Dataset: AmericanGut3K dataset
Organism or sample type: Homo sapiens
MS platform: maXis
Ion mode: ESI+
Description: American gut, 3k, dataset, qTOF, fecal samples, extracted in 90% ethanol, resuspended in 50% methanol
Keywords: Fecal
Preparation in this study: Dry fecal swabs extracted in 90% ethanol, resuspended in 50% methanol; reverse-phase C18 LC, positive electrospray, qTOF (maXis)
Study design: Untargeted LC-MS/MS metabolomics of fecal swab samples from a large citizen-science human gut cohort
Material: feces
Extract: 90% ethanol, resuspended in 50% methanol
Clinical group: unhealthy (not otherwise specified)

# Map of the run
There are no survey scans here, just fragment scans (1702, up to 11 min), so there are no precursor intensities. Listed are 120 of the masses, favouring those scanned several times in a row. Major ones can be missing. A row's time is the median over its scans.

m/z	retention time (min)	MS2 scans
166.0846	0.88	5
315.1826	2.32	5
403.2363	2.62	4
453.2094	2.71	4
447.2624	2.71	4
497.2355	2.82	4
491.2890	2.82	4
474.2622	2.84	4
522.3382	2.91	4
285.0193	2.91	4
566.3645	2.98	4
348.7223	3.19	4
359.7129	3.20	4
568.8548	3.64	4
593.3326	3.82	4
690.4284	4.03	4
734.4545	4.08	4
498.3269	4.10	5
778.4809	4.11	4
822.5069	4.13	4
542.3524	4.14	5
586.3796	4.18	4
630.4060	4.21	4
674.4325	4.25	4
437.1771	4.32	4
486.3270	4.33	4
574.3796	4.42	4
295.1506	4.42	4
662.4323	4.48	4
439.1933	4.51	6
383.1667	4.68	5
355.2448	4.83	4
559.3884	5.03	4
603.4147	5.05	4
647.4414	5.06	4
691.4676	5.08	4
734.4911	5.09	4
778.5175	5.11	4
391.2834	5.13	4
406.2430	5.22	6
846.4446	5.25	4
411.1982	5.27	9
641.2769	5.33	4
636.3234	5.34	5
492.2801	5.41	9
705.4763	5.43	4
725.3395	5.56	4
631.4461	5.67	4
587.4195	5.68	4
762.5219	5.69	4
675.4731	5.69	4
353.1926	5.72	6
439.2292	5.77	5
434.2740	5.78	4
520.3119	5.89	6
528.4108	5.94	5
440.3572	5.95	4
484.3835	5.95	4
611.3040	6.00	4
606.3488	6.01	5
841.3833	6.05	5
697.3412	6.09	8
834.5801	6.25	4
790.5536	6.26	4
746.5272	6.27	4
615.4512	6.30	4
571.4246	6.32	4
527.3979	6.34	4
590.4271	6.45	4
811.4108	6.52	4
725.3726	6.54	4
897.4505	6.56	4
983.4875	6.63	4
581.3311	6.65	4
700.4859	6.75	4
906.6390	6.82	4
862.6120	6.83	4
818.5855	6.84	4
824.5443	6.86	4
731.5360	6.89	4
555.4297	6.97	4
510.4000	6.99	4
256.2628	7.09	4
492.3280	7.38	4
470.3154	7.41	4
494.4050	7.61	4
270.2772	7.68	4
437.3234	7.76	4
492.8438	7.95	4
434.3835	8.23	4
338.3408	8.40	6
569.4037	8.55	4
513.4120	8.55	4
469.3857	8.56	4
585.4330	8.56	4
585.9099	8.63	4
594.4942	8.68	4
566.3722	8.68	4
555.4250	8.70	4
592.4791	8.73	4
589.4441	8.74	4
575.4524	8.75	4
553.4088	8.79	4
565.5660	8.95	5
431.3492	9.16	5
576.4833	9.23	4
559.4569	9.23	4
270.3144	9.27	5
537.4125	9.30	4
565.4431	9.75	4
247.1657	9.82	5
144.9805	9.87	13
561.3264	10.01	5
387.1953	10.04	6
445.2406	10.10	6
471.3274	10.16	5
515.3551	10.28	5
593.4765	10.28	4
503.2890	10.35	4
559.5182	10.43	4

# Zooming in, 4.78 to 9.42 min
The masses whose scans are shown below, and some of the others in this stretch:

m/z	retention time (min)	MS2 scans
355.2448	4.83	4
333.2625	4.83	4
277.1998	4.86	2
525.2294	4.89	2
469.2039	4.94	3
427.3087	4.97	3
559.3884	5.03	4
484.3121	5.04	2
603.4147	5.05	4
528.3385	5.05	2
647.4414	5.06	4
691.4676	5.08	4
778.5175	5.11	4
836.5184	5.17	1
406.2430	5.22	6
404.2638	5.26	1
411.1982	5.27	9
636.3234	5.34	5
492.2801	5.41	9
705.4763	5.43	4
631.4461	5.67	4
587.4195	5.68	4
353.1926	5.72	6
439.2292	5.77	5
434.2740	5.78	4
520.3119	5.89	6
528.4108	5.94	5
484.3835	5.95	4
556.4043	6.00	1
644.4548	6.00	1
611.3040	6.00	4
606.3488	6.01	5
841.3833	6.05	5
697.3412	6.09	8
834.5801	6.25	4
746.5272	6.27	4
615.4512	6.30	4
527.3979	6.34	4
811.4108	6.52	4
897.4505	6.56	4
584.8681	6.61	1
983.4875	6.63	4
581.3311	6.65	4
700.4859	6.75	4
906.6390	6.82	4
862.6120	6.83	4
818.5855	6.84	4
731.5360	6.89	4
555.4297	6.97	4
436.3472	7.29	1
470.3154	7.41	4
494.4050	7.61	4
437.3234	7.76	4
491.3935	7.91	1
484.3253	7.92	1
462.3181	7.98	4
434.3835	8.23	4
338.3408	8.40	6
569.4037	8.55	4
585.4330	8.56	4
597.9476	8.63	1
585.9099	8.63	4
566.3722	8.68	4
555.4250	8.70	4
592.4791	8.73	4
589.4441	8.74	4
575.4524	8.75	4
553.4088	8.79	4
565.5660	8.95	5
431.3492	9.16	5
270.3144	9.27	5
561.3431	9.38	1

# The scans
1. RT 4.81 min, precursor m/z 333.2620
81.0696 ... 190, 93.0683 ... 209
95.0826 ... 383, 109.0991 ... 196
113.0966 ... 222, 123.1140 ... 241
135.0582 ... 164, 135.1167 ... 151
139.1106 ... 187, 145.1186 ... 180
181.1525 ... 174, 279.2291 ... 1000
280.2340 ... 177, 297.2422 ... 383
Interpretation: Composition C18H37O5+; not identified further. This scan alone may not settle the call. Some main peaks are unassigned, so the spectrum may be mixed.

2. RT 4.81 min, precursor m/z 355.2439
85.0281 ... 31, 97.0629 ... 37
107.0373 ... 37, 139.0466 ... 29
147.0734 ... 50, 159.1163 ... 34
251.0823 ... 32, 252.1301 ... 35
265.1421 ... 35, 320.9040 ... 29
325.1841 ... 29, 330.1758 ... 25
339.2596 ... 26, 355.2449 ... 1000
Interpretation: Tentative composition C18H36NaO5+. This ion alone may not settle the call.

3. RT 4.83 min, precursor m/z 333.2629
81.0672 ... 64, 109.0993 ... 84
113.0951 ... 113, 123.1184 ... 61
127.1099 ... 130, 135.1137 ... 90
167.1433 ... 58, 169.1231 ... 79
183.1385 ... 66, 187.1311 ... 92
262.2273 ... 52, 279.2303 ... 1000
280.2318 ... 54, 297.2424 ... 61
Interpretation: Likely formula C18H36O5 ([M+H]+, ion C18H37O5+). This scan alone may not settle the call.
Annotated peaks:
297.2424: C18H33O3+
279.2303: C18H31O2+
183.1385: C11H19O2+
167.1433: C11H19O+
113.0951: C7H13O+
Candidates for C18H36O5 [M+H]+, with the chance of each:
11% Isophloionolic acid, O=C(O)CCCCCCCC(O)C(O)CCCCCCCCO
3% 9,10,13-trihydroxystearic acid, CCCCCC(O)CCC(O)C(O)CCCCCCCC(=O)O
3% 9,10,12-trihydroxyoctadecanoic acid, CCCCCCC(O)CC(O)C(O)CCCCCCCC(=O)O
83% none of these

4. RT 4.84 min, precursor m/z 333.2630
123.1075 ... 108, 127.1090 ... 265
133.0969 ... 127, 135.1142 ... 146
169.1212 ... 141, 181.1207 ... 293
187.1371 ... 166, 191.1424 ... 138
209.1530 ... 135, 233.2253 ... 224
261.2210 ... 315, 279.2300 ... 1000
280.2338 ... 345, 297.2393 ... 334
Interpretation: Tentative composition C18H37O5+.

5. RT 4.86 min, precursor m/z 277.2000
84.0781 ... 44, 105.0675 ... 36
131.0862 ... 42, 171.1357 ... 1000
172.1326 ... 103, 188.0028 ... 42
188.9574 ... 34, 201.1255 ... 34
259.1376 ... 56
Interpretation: Tentative composition C14H29O5+. This scan alone may not settle the call. Some main peaks are unassigned, so the spectrum may be mixed.

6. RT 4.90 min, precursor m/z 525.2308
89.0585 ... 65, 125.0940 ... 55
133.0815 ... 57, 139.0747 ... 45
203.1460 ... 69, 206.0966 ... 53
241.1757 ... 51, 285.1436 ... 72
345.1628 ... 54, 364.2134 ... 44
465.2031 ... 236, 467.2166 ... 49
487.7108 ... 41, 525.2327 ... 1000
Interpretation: Tentative composition C24H38NaO11+. This scan alone may not settle the call.

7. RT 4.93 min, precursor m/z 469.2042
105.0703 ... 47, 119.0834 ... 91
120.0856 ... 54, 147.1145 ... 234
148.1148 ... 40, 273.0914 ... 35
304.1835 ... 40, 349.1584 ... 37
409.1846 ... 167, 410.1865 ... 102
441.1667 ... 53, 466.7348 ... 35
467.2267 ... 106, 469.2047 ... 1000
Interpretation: Tentative composition C21H34NaO10+.

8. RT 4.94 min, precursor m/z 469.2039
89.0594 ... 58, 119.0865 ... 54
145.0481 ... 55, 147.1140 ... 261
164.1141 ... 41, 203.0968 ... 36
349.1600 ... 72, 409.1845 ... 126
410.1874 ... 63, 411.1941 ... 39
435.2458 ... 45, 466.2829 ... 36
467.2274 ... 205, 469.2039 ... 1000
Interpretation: Tentative composition C21H34NaO10+.

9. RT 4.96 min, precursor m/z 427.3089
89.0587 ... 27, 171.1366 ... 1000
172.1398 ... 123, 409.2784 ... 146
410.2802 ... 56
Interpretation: Formula candidates: C25H39N4O2+, score 0.13; C22H43N4O2S+, score 0.13. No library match.

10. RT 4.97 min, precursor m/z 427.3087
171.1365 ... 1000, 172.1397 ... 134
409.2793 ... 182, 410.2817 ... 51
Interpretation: Formula candidates: C25H39N4O2+, score 0.11. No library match.

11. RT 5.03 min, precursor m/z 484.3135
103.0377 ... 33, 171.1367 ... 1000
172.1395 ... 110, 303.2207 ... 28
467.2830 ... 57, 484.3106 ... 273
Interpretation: Likely CCCCCCCC(=O)OCCOCCOCCOCCOCCOCCOCC(=O)O (C22H42O10, [M+NH4]+). Likely class: Carboxylic acids and derivatives.
Annotated peaks:
484.3106: C22H46NO10+ precursor
467.2830: C22H43O10+
171.1367: C10H19O2+ from *CCOC(=O)CCCCCCC
Candidates for C22H42O10 [M+NH4]+, with the chance of each:
77% CCCCCCCC(=O)OCCOCCOCCOCCOCCOCCOCC(=O)O
23% none of these

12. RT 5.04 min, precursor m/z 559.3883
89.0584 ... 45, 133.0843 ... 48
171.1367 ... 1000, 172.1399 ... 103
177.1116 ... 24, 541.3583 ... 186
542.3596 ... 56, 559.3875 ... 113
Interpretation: Formula candidates: C31H51N4O5+, score 0.09. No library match.

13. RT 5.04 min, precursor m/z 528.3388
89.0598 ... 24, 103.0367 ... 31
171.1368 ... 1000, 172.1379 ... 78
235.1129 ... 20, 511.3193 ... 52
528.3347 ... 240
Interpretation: Tentative composition C24H50NO11+. This scan alone may not settle the call.
Annotated peaks:
528.3347: C24H50NO11+ precursor
171.1368: C10H19O2+

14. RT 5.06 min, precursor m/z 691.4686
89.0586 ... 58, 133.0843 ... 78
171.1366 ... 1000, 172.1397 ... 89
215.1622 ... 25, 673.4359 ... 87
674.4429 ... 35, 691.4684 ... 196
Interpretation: [M+NH4]+ of C32H64O14; best candidate, uncertain: CCCCCCCC(=O)OCCOCCOCCOCCOCCOCCOCCOCCOCCOCCOCCOCCO. What was isolated is the M+1 isotope of that ion.

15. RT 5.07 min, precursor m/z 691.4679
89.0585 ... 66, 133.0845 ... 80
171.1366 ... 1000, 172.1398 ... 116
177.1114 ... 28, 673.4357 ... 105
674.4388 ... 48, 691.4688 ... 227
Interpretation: [M+NH4]+ of C32H64O14; best candidate, uncertain: CCCCCCCC(=O)OCCOCCOCCOCCOCCOCCOCCOCCOCCOCCOCCOCCO. What was isolated is the M+1 isotope of that ion.

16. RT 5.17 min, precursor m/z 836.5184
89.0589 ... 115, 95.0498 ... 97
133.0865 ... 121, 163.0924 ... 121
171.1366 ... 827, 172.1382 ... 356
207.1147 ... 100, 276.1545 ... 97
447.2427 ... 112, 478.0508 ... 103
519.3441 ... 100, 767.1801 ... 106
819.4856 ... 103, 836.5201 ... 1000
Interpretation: Low-mass fragments fit 95.0498 C6H7O+, 89.0589 C4H9O2+. No formula scored well. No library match.

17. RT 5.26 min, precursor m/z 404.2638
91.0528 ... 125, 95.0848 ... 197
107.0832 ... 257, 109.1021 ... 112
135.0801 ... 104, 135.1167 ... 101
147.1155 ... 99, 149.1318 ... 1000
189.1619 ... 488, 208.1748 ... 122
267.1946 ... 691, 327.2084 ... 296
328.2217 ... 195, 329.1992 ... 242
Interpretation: Likely formula C20H34O7 ([M+NH4]+, ion C20H38NO7+). This scan alone may not settle the call.
Annotated peaks:
267.1946: C16H27O3+
149.1318: C11H17+
147.1155: C11H15+
135.1167: C10H15+
135.0801: C9H11O+
95.0848: C7H11+

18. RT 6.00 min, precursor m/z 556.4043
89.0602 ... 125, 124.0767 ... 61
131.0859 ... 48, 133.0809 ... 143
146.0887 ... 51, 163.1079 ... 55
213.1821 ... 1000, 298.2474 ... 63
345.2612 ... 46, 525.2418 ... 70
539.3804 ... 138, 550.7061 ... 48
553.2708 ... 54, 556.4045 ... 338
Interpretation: Composition C27H58NO10+; not identified further. This scan alone may not settle the call. Some main peaks are unassigned, so the spectrum may be mixed.

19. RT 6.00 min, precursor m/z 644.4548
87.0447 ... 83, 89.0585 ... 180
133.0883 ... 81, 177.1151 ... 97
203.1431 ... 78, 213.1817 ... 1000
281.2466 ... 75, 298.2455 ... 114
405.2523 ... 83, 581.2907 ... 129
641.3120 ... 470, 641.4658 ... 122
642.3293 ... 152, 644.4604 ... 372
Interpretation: Composition C31H66NO12+; not identified further. This scan alone may not settle the call. Some main peaks are unassigned, so the spectrum may be mixed.

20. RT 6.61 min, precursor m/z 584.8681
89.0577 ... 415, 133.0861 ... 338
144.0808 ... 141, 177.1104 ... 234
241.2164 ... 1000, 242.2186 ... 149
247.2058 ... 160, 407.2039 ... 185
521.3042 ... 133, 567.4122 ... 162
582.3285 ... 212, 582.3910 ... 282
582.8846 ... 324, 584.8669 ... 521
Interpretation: Low-mass fragments fit 144.0808 C10H10N+. No formula scored well. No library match.

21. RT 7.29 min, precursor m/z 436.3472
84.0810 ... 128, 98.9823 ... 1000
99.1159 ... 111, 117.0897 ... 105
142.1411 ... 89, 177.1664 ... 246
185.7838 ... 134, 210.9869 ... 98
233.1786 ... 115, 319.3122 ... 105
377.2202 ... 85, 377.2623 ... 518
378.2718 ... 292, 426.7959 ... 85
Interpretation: Low-mass fragments fit 99.1159 C7H15+, 84.0810 C5H10N+. No formula scored well. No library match.

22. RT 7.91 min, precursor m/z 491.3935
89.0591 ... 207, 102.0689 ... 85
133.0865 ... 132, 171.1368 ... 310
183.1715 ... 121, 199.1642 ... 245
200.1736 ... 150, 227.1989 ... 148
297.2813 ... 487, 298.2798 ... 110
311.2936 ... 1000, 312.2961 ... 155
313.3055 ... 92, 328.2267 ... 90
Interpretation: Likely formula C27H54O7 ([M+H]+, ion C27H55O7+). This scan alone may not settle the call.
Annotated peaks:
311.2936: C20H39O2+
227.1989: C14H27O2+
171.1368: C10H19O2+
Candidates for C27H54O7 [M+H]+, with the chance of each:
14% CCCCCCCCCCCCCCCCC(=O)OCCOCCOCCOCCOCCO (in silico)
86% none of these

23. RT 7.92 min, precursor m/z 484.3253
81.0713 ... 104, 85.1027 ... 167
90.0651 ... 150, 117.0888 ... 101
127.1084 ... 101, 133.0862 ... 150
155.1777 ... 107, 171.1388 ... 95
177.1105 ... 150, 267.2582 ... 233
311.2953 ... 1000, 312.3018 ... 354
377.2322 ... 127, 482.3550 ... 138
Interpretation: No formula scored well. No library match.

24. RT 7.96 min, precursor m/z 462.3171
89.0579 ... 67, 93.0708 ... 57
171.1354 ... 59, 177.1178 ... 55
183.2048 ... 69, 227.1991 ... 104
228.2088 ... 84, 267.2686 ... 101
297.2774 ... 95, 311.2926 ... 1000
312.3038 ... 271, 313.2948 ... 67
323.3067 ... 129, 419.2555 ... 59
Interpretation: Formula candidates: C22H44N3O7+, score 0.09. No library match.

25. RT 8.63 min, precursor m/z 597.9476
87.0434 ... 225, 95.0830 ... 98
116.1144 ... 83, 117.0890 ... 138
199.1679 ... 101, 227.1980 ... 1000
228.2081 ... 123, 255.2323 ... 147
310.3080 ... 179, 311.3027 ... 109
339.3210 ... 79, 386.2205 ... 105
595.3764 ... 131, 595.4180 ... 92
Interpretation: Low-mass fragments fit 87.0434 C4H7O2+. No formula scored well. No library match.

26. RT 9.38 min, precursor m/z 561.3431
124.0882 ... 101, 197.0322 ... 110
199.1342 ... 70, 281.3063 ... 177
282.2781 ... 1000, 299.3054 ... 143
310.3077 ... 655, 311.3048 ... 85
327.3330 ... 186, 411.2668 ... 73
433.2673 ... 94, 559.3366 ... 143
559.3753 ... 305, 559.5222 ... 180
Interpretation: No formula scored well. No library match.

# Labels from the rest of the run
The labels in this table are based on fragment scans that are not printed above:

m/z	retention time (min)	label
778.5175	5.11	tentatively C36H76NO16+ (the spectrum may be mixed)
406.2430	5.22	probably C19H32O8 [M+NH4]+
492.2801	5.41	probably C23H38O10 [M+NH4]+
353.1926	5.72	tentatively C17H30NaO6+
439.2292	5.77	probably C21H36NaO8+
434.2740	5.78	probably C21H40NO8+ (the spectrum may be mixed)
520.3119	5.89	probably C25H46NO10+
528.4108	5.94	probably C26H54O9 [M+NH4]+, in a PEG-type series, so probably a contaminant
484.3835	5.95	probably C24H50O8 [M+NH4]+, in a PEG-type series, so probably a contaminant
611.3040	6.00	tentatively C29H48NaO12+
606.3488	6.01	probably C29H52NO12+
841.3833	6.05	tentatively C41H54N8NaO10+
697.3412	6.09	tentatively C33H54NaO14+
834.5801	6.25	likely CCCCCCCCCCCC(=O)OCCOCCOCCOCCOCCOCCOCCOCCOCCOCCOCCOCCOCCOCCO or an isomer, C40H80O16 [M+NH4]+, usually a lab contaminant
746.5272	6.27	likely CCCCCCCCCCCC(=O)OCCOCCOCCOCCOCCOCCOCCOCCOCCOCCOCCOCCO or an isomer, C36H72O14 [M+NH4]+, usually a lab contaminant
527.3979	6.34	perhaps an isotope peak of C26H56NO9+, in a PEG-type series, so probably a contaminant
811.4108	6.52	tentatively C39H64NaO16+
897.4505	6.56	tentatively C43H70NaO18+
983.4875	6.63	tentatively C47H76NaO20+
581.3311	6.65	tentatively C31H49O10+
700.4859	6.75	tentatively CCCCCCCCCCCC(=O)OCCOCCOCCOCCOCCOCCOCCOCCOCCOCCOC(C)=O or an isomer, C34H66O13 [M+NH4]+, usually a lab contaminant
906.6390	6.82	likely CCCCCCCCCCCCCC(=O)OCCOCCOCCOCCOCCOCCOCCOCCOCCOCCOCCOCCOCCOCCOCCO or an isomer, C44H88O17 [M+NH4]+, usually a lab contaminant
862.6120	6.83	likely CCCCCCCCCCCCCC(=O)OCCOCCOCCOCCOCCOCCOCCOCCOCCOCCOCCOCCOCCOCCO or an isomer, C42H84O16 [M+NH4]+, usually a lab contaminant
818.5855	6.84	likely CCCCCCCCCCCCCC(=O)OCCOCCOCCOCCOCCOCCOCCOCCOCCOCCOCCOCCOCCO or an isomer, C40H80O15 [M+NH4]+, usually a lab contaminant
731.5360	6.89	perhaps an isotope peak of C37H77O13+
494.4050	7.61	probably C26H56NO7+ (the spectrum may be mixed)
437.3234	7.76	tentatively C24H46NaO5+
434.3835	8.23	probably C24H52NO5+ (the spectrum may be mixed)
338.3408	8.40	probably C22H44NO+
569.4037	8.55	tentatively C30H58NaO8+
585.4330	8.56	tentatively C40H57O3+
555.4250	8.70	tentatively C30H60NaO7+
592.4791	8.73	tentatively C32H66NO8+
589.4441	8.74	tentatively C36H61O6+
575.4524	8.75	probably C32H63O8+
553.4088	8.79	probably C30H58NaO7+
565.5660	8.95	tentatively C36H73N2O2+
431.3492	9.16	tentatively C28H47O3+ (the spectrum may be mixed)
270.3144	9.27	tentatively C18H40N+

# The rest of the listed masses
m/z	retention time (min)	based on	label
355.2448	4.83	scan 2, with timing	probably [M+Na]+ of the molecule that gives 333.2625 (C18H36O5)
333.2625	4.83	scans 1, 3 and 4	probably C18H36O5 [M+H]+
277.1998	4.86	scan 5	tentatively C14H29O5+ (the spectrum may be mixed)
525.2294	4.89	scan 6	tentatively C24H38NaO11+
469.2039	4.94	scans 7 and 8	tentatively C21H34NaO10+
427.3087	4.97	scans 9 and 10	no label
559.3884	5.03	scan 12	no label
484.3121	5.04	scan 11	likely CCCCCCCC(=O)OCCOCCOCCOCCOCCOCCOCC(=O)O, C22H42O10 [M+NH4]+, usually a lab contaminant
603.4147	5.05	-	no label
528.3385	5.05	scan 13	tentatively C24H50NO11+
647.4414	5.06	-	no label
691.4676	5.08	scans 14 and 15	perhaps an isotope peak of C32H68NO14+
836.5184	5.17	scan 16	no label
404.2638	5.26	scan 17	probably C20H34O7 [M+NH4]+
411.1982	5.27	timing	probably [M+Na]+ of the molecule that gives 406.2430 (C19H32O8)
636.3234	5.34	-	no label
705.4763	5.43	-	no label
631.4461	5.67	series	probably an ethoxylated polymer, one of a series with steps of C2H4O
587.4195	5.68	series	probably an ethoxylated polymer, one of a series with steps of C2H4O
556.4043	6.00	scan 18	probably C27H58NO10+ (the spectrum may be mixed)
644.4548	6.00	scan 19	probably C31H66NO12+ (the spectrum may be mixed)
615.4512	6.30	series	probably an ethoxylated polymer, one of a series with steps of C2H4O
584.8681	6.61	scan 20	no label
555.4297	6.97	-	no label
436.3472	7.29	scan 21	no label
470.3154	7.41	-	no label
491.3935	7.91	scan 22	probably C27H54O7 [M+H]+
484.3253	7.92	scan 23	no label
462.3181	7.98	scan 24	no label
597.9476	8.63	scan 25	no label
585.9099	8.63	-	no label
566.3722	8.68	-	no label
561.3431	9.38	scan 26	no label

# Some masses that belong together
- At 4.83 min, 2 masses probably come from one molecule, C18H36O5: 333.2625 [M+H]+ and 355.2448 [M+Na]+.
- At 5.22 min, 2 masses probably come from one molecule, C19H32O8: 406.2430 [M+NH4]+ and 411.1982 [M+Na]+.